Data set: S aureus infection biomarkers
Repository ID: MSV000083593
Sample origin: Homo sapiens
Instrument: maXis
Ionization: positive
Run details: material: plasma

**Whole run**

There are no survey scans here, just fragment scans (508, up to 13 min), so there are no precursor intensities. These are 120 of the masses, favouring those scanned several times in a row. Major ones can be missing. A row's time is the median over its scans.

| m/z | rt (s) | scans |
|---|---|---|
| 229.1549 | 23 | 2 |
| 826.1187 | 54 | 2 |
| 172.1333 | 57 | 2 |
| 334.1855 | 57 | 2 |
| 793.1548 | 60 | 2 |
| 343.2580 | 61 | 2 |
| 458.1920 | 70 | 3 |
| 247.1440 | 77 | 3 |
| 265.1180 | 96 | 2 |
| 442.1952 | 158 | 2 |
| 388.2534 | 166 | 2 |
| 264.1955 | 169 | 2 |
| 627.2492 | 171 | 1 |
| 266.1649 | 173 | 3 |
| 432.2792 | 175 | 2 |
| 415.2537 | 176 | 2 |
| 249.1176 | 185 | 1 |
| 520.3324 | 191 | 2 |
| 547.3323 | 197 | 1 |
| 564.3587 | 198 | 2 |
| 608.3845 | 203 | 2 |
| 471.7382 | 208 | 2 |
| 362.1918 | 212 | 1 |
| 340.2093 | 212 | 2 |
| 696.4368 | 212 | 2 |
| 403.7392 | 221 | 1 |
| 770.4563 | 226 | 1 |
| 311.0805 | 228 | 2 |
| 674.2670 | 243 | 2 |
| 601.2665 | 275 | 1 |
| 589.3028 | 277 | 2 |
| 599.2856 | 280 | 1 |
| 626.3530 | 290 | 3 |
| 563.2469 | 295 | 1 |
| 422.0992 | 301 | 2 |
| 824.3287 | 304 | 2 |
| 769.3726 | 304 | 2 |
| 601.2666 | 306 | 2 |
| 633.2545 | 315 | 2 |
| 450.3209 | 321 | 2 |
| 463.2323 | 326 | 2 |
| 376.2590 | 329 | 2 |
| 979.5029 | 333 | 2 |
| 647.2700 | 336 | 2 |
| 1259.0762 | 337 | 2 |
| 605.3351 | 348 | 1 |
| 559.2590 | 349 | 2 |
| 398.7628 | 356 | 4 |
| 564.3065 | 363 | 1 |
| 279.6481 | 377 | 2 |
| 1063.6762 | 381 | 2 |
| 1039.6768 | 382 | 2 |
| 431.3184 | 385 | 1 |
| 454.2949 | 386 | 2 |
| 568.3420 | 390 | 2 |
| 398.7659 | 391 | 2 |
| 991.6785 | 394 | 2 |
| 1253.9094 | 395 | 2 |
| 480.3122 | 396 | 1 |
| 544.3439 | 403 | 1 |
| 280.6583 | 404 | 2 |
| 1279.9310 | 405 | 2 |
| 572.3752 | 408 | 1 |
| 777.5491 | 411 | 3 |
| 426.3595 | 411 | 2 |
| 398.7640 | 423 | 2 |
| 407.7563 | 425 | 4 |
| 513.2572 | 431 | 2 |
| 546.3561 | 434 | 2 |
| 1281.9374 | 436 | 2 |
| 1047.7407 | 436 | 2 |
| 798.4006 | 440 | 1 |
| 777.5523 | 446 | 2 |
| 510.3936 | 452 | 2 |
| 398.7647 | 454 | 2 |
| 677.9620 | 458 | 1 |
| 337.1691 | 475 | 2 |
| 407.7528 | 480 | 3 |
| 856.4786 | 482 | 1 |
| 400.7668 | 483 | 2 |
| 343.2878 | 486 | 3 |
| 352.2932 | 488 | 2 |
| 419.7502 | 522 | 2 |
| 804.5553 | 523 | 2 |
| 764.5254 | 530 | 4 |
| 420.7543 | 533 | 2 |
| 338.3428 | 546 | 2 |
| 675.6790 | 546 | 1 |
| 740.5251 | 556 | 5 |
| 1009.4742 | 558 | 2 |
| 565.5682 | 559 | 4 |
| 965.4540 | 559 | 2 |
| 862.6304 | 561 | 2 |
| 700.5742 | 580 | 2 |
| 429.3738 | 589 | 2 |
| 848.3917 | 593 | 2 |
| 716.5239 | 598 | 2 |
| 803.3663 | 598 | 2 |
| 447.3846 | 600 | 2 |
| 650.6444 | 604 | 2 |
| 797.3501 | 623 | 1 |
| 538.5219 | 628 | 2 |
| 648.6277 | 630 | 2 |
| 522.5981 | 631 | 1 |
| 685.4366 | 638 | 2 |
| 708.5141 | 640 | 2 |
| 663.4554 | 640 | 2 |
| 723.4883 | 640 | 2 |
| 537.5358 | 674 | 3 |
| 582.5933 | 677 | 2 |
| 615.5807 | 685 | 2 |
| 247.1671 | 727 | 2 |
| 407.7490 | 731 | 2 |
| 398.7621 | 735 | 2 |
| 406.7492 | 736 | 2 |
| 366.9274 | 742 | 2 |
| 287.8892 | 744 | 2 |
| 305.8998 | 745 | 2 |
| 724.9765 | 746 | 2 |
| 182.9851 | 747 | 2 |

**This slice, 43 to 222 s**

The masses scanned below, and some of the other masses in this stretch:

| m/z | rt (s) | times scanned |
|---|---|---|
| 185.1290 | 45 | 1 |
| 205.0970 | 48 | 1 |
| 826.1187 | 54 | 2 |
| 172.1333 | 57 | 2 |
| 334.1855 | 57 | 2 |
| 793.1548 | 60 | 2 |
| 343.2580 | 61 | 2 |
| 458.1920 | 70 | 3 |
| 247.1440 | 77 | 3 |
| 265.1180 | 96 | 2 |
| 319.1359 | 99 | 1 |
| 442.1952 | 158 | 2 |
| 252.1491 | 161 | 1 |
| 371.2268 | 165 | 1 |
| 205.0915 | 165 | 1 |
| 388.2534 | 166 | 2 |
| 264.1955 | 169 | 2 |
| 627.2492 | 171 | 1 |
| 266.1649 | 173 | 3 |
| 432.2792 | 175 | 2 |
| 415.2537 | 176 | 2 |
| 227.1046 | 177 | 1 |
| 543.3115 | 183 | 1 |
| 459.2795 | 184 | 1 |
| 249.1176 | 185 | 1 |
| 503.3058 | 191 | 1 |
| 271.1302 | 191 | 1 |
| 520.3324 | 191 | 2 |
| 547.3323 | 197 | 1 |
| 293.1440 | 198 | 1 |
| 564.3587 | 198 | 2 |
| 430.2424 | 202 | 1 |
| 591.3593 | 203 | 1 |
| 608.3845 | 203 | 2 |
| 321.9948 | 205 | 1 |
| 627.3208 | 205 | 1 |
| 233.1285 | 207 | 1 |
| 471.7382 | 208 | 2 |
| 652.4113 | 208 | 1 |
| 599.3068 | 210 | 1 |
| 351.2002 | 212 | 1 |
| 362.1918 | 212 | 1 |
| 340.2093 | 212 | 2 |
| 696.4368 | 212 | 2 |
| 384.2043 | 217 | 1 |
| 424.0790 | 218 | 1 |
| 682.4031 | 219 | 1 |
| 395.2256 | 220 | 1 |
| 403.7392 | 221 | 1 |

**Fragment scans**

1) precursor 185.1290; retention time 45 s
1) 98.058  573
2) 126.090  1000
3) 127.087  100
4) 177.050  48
Tentatively N-[3-(2-oxopyrrolidin-1-yl)propyl]acetamide, CC(=O)NCCCN1CCCC1=O (C9H16N2O2, [M+H]+). Estimated probability 0.66.
Fragment ions:
  m/z 98.058 C5H8NO+ loss of C4H9NO
  m/z 126.090 C7H12NO+ loss of C2H5NO
  m/z 127.087 C6H11N2O+ loss of C3H6O
Structure candidates for C9H16N2O2 [M+H]+, most likely first:
  N-[3-(2-oxopyrrolidin-1-yl)propyl]acetamide, CC(=O)NCCCN1CCCC1=O (0.66)
  something else (0.34)

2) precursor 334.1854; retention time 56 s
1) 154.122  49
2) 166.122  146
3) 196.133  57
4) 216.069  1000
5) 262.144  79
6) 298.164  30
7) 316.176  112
Best ion formula, uncertain: C15H28NO7+. This scan alone may not settle the call. Some main peaks are unassigned, so the spectrum may be mixed.

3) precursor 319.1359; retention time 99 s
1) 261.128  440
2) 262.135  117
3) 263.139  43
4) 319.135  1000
Best ion formula, uncertain: C12H24NaO8+. This scan alone may not settle the call.

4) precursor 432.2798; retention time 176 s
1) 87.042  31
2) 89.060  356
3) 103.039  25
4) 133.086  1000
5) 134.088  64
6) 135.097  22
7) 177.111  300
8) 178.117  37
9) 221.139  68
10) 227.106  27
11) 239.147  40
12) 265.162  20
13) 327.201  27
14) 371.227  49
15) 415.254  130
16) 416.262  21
[M+NH4]+ of C18H38O10, probably Nonaethylene glycol, OCCOCCOCCOCCOCCOCCOCCOCCOCCO. Estimated probability 0.86. Likely class: Organooxygen compounds.
Fragment ions:
  m/z 89.060 C4H9O2+ from *CCOCCO
  m/z 133.086 C6H13O3+ from *CCOCCOCCO
  m/z 177.111 C8H17O4+ from *CCOCCOCCOCCO
  m/z 221.139 C10H21O5+ from *CCOCCOCCOCCOCCO
  m/z 239.147 C10H23O6+ from *OCCOCCOCCOCCOCCO
  m/z 371.227 C16H35O9+ from *OCCOCCOCCOCCOCCOCCOCCOCCO
  m/z 415.254 C18H39O10+ loss of NH3
Structure candidates for C18H38O10 [M+NH4]+, most likely first:
  Nonaethylene glycol, OCCOCCOCCOCCOCCOCCOCCOCCOCCO (0.86)
  something else (0.14)

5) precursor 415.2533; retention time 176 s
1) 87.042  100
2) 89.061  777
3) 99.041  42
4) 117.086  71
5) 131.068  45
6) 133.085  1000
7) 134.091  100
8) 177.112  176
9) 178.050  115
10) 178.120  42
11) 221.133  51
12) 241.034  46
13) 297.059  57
Comes out with scan 4, and the two masses fit one molecule, C18H38O10, as [M+NH4]+ there and [M+H]+ here. Level 3: C18H38O10 | [M+H]+ | Nonaethylene glycol or isomer | O(CCO)CCOCCOCCOCCOCCOCCOCCOCCO. (Organic oxygen compounds > Organooxygen compounds).
Fragment ions:
  m/z 89.061 C4H9O2+
  m/z 133.085 C6H13O3+
  m/z 177.112 C8H17O4+
  m/z 221.133 C17H17+

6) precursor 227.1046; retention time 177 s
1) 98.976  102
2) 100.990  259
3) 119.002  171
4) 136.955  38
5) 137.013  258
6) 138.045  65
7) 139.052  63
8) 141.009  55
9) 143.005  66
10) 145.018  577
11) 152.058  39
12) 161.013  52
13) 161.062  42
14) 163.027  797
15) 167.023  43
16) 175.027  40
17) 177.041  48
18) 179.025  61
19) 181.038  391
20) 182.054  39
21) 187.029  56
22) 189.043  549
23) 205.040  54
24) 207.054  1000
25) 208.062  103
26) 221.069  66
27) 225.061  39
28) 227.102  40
Likely calcium adduct ion: CaC7H20N2O2Na+. Estimated probability 0.70.

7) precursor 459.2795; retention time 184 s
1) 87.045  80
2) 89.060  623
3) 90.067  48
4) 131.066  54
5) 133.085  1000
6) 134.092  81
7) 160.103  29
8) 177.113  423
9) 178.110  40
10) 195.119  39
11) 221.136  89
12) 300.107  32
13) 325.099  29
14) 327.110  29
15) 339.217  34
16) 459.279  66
Tentative: decaethylene glycol (C20H42O11, [M+H]+), OCCOCCOCCOCCOCCOCCOCCOCCOCCOCCO, or a close isomer. Compound class: Organic oxygen compounds > Organooxygen compounds.
Fragment ions:
  m/z 87.045 C4H7O2+
  m/z 89.060 C4H9O2+
  m/z 133.085 C6H13O3+
  m/z 177.113 C8H17O4+
  m/z 195.119 C15H15+
  m/z 221.136 C10H21O5+
  m/z 459.279 C20H43O11+ precursor

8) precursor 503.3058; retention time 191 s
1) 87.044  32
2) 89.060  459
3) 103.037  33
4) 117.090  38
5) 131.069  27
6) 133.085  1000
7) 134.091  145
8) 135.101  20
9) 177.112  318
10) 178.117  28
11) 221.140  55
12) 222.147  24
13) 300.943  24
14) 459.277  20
Neutral formula C22H46O12 ([M+H]+); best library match undecaethylene glycol, SMILES OCCOCCOCCOCCOCCOCCOCCOCCOCCOCCOCCO. (Organic oxygen compounds > Organooxygen compounds).
Fragment ions:
  m/z 87.044 C4H7O2+
  m/z 89.060 C4H9O2+ from *CCOCCO
  m/z 117.090 C6H13O2+
  m/z 131.069 C6H11O3+
  m/z 133.085 C6H13O3+ from *CCOCCOCCO
  m/z 135.101 C6H15O3+ from *CCOCCOCCO
  m/z 177.112 C8H17O4+ from *CCOCCOCCOCCO
  m/z 221.140 C10H21O5+ from *CCOCCOCCOCCOCCO

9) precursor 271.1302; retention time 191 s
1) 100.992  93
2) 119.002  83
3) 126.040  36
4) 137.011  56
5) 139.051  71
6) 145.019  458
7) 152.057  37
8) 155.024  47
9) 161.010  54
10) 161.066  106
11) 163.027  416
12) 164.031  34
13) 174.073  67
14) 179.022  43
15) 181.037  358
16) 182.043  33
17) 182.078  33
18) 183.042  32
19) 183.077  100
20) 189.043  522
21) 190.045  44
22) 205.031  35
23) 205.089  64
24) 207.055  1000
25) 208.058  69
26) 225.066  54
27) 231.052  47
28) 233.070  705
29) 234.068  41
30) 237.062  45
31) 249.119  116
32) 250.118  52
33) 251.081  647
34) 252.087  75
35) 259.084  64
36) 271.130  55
Likely calcium adduct ion: CaC9H24N2O3Na+. Estimated probability 0.55.

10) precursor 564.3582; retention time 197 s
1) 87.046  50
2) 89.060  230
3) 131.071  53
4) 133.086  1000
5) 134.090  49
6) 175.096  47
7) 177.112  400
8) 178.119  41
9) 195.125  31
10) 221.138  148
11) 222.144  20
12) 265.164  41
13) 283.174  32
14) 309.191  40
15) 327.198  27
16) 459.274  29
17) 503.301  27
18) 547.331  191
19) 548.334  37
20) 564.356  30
Tentative: dodecaethylene glycol (C24H50O13, [M+NH4]+), OCCOCCOCCOCCOCCOCCOCCOCCOCCOCCOCCOCCO, or a close isomer. (Organic oxygen compounds / Organooxygen compounds).
Fragment ions:
  m/z 87.046 C4H7O2+
  m/z 89.060 C4H9O2+
  m/z 131.071 C6H11O3+
  m/z 133.086 C6H13O3+
  m/z 175.096 C8H15O4+
  m/z 177.112 C8H17O4+
  m/z 221.138 C10H21O5+
  m/z 265.164 C12H25O6+
  m/z 309.191 C14H29O7+
  m/z 503.301 C22H47O12+ loss of C2H7NO
  m/z 547.331 C24H51O13+ loss of NH3
  m/z 564.356 C24H54NO13+ precursor

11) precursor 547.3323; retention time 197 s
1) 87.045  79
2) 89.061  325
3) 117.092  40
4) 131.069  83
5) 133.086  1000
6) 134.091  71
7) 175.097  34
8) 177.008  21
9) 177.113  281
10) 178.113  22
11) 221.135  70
Elutes with scan 10, and together they fit one molecule, C24H50O13, as [M+NH4]+ there and [M+H]+ here. That would make the ion C24H51O13+.
Fragment ions:
  m/z 87.045 C4H7O2+
  m/z 89.061 C4H9O2+
  m/z 131.069 C6H11O3+
  m/z 133.086 C6H13O3+
  m/z 177.113 C8H17O4+
  m/z 221.135 C17H17+

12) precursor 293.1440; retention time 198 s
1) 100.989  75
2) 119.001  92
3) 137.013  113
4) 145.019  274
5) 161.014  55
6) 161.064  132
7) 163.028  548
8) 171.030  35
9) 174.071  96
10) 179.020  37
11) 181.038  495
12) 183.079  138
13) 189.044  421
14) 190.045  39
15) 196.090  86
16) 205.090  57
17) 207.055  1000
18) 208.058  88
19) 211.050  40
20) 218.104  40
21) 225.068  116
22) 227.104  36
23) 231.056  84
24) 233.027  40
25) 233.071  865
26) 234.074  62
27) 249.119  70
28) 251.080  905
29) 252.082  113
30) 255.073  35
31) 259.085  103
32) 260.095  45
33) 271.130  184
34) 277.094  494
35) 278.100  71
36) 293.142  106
Likely calcium adduct ion: CaC15H25O3+. Estimated probability 0.55.

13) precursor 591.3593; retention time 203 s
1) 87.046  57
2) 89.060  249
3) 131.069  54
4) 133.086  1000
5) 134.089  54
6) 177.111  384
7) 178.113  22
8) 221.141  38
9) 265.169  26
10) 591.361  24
Formula C26H54O14, ion [M+H]+. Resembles HO-PEG13-OH (C(COCCOCCOCCOCCOCCOCCOCCO)OCCOCCOCCOCCOCCO) but not peak for peak; possibly an isomer.
Fragment ions:
  m/z 89.060 C4H9O2+
  m/z 131.069 C6H11O3+
  m/z 133.086 C6H13O3+
  m/z 177.111 C8H17O4+
  m/z 221.141 C10H21O5+
  m/z 591.361 C26H55O14+ precursor

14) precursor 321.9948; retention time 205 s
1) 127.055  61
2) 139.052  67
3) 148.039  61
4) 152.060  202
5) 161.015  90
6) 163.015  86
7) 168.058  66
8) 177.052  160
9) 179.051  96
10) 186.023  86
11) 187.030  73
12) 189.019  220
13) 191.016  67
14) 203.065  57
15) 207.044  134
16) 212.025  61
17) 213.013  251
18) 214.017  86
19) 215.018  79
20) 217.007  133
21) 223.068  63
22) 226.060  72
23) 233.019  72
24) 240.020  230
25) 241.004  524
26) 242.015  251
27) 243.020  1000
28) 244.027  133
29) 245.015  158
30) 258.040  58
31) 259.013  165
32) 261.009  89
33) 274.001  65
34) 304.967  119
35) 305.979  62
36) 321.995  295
Best ion formula, uncertain: C14H9ClNO4S+. Estimated probability 0.90. Likely class: Benzene and substituted derivatives.
Fragment ions:
  m/z 127.055 C10H7+
  m/z 148.039 C8H6NO2+
  m/z 161.015 C10H6Cl+
  m/z 179.051 C13H7O+
  m/z 187.030 C12H8Cl+
  m/z 191.016 C10H7O2S+
  m/z 212.025 C13H7ClN+
  m/z 217.007 C12H6ClO2+
  m/z 240.020 C14H7ClNO+ loss of H2O3S
  m/z 243.020 C14H8ClO2+ loss of HNO2S
  m/z 259.013 C14H8ClO3+ loss of HNOS
  m/z 321.995 C14H9ClNO4S+ precursor

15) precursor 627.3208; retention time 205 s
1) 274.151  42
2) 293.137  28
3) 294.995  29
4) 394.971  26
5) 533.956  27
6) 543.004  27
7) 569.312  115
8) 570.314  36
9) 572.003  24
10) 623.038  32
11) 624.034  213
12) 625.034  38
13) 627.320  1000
Best ion formula, uncertain: C31H43N6O8+. This scan alone may not settle the call.

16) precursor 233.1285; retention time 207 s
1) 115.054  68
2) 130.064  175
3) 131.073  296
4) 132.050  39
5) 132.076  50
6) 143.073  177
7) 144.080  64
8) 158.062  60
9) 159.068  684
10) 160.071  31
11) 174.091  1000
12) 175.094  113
Tentatively Melatonin, COc1ccc2[nH]cc(CCNC(C)=O)c2c1 or a related isomer (C13H16N2O2, [M+H]+). Estimated probability 0.58. Likely class: Indoles and derivatives.
Fragment ions:
  m/z 115.054 C9H7+
  m/z 130.064 C9H8N+
  m/z 144.080 C10H10N+ loss of C3H7NO2
  m/z 158.062 C10H8NO+ loss of C3H9NO
  m/z 174.091 C11H12NO+ loss of C2H5NO
Structure candidates for C13H16N2O2 [M+H]+, most likely first:
  Melatonin, COc1ccc2[nH]cc(CCNC(C)=O)c2c1 (0.37)
  something else (0.63)

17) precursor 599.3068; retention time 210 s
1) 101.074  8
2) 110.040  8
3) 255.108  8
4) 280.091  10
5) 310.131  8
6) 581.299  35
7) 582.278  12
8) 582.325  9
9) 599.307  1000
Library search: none. No confident formula. Mass differences fit NH3 to 582.278, H2O to 581.299.

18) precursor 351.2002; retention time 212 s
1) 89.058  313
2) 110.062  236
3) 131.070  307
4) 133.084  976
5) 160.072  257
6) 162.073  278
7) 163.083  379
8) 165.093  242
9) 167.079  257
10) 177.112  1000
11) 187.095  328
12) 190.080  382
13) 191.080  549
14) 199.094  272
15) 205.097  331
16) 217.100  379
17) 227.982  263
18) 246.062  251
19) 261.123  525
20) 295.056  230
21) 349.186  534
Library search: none. No confident formula. Fragments with one fitting formula: 110.062 C6H8NO+, 89.058 C4H9O2+. Possible markers: 89.058 (polyethylene glycol unit).

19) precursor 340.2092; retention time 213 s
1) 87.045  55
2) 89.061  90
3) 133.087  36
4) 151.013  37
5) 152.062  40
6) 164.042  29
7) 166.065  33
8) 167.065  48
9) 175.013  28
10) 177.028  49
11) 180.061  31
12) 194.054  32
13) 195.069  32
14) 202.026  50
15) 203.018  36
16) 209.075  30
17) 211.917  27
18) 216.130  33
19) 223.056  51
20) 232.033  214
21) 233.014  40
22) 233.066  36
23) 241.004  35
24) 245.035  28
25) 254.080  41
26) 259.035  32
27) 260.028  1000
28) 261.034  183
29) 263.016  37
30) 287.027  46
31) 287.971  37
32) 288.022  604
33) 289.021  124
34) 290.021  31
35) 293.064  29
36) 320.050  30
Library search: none. No confident formula. Fragments with one fitting formula: 89.061 C4H9O2+, 87.045 C4H7O2+.

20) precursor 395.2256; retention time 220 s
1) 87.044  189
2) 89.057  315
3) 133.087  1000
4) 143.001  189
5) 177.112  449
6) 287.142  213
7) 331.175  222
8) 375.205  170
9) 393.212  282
Likely magnesium adduct ion: MgC18H33N3O5+. Estimated probability 0.52.

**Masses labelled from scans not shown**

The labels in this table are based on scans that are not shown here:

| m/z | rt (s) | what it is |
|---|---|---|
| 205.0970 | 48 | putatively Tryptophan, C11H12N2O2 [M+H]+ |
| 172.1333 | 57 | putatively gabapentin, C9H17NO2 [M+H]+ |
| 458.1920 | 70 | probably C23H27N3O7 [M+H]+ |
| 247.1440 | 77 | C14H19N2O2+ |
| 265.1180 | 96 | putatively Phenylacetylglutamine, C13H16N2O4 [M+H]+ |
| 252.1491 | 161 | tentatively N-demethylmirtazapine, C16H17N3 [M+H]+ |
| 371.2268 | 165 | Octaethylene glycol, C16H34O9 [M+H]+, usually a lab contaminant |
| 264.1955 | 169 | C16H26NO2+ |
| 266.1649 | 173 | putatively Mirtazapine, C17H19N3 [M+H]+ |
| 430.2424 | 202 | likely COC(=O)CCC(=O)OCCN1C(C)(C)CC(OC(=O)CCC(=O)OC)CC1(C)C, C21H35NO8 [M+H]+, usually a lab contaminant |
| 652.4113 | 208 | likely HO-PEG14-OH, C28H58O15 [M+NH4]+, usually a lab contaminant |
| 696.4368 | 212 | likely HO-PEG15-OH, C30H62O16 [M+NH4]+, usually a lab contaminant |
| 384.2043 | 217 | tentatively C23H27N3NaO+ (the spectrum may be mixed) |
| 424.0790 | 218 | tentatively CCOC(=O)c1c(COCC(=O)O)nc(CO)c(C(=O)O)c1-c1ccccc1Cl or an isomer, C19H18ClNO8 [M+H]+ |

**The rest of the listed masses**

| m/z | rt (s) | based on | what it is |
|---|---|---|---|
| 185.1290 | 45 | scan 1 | tentatively N-[3-(2-oxopyrrolidin-1-yl)propyl]acetamide, C9H16N2O2 [M+H]+ |
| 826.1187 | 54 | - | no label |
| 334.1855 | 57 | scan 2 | tentatively C15H28NO7+ (the spectrum may be mixed) |
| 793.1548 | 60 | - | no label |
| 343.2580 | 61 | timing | probably [2M+H]+ of the molecule that gives 172.1333 (putatively gabapentin) |
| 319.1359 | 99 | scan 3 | tentatively C12H24NaO8+ |
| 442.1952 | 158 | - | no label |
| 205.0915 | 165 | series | probably a PEG-type polymer or detergent, in a series with steps of C2H4O |
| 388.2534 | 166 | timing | probably [M+NH4]+ of the molecule that gives 371.2268 (Octaethylene glycol), usually a lab contaminant |
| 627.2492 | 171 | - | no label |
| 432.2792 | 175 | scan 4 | likely Nonaethylene glycol, C18H38O10 [M+NH4]+, usually a lab contaminant |
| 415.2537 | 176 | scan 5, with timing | probably [M+H]+ of the molecule that gives 432.2792 (likely Nonaethylene glycol), usually a lab contaminant |
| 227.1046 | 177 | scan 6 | probably a calcium adduct ion, in a PEG-type series, so probably a contaminant |
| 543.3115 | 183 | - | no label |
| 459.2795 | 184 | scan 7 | tentatively decaethylene glycol or an isomer, C20H42O11 [M+H]+, usually a lab contaminant |
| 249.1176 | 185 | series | probably a PEG-type polymer or detergent, in a series with steps of C2H4O |
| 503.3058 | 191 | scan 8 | putatively undecaethylene glycol, C22H46O12 [M+H]+, usually a lab contaminant |
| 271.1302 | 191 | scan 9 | probably a calcium adduct ion, in a PEG-type series, so probably a contaminant |
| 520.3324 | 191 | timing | probably [M+NH4]+ of the molecule that gives 503.3058 (putatively undecaethylene glycol), usually a lab contaminant |
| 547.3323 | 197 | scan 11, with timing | probably [M+H]+ of the molecule that gives 564.3587 (tentatively dodecaethylene glycol or an isomer), usually a lab contaminant |
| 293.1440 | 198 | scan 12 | probably a calcium adduct ion, in a PEG-type series, so probably a contaminant |
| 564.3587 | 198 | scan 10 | tentatively dodecaethylene glycol or an isomer, C24H50O13 [M+NH4]+, usually a lab contaminant |
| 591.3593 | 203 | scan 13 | tentatively HO-PEG13-OH or an isomer, C26H54O14 [M+H]+, usually a lab contaminant |
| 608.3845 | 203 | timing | probably [M+NH4]+ of the molecule that gives 591.3593 (tentatively HO-PEG13-OH or an isomer), usually a lab contaminant |
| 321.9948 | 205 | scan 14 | tentatively C14H9ClNO4S+ |
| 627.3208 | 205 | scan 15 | tentatively C31H43N6O8+ |
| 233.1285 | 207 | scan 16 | tentatively Melatonin or an isomer, C13H16N2O2 [M+H]+ |
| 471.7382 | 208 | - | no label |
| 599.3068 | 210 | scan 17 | no label |
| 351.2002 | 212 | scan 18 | no label |
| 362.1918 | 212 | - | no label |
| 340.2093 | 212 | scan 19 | no label |
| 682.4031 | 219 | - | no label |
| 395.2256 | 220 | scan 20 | probably a magnesium adduct ion |
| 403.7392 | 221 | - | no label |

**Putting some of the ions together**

- At 57 s, 2 masses probably come from one molecule, putatively gabapentin (C9H17NO2): 172.1333 [M+H]+ and 343.2580 [2M+H]+.
- At 165 s, 2 masses probably come from one molecule, Octaethylene glycol (C16H34O9), usually a lab contaminant: 371.2268 [M+H]+ and 388.2534 [M+NH4]+.
- At 175 s, 2 masses probably come from one molecule, likely Nonaethylene glycol (C18H38O10), usually a lab contaminant: 432.2792 [M+NH4]+ and 415.2537 [M+H]+.
- At 191 s, 2 masses probably come from one molecule, putatively undecaethylene glycol (C22H46O12), usually a lab contaminant: 503.3058 [M+H]+ and 520.3324 [M+NH4]+.
- At 198 s, 2 masses probably come from one molecule, tentatively dodecaethylene glycol or an isomer (C24H50O13), usually a lab contaminant: 564.3587 [M+NH4]+ and 547.3323 [M+H]+.
- At 203 s, 2 masses probably come from one molecule, tentatively HO-PEG13-OH or an isomer (C26H54O14), usually a lab contaminant: 591.3593 [M+H]+ and 608.3845 [M+NH4]+.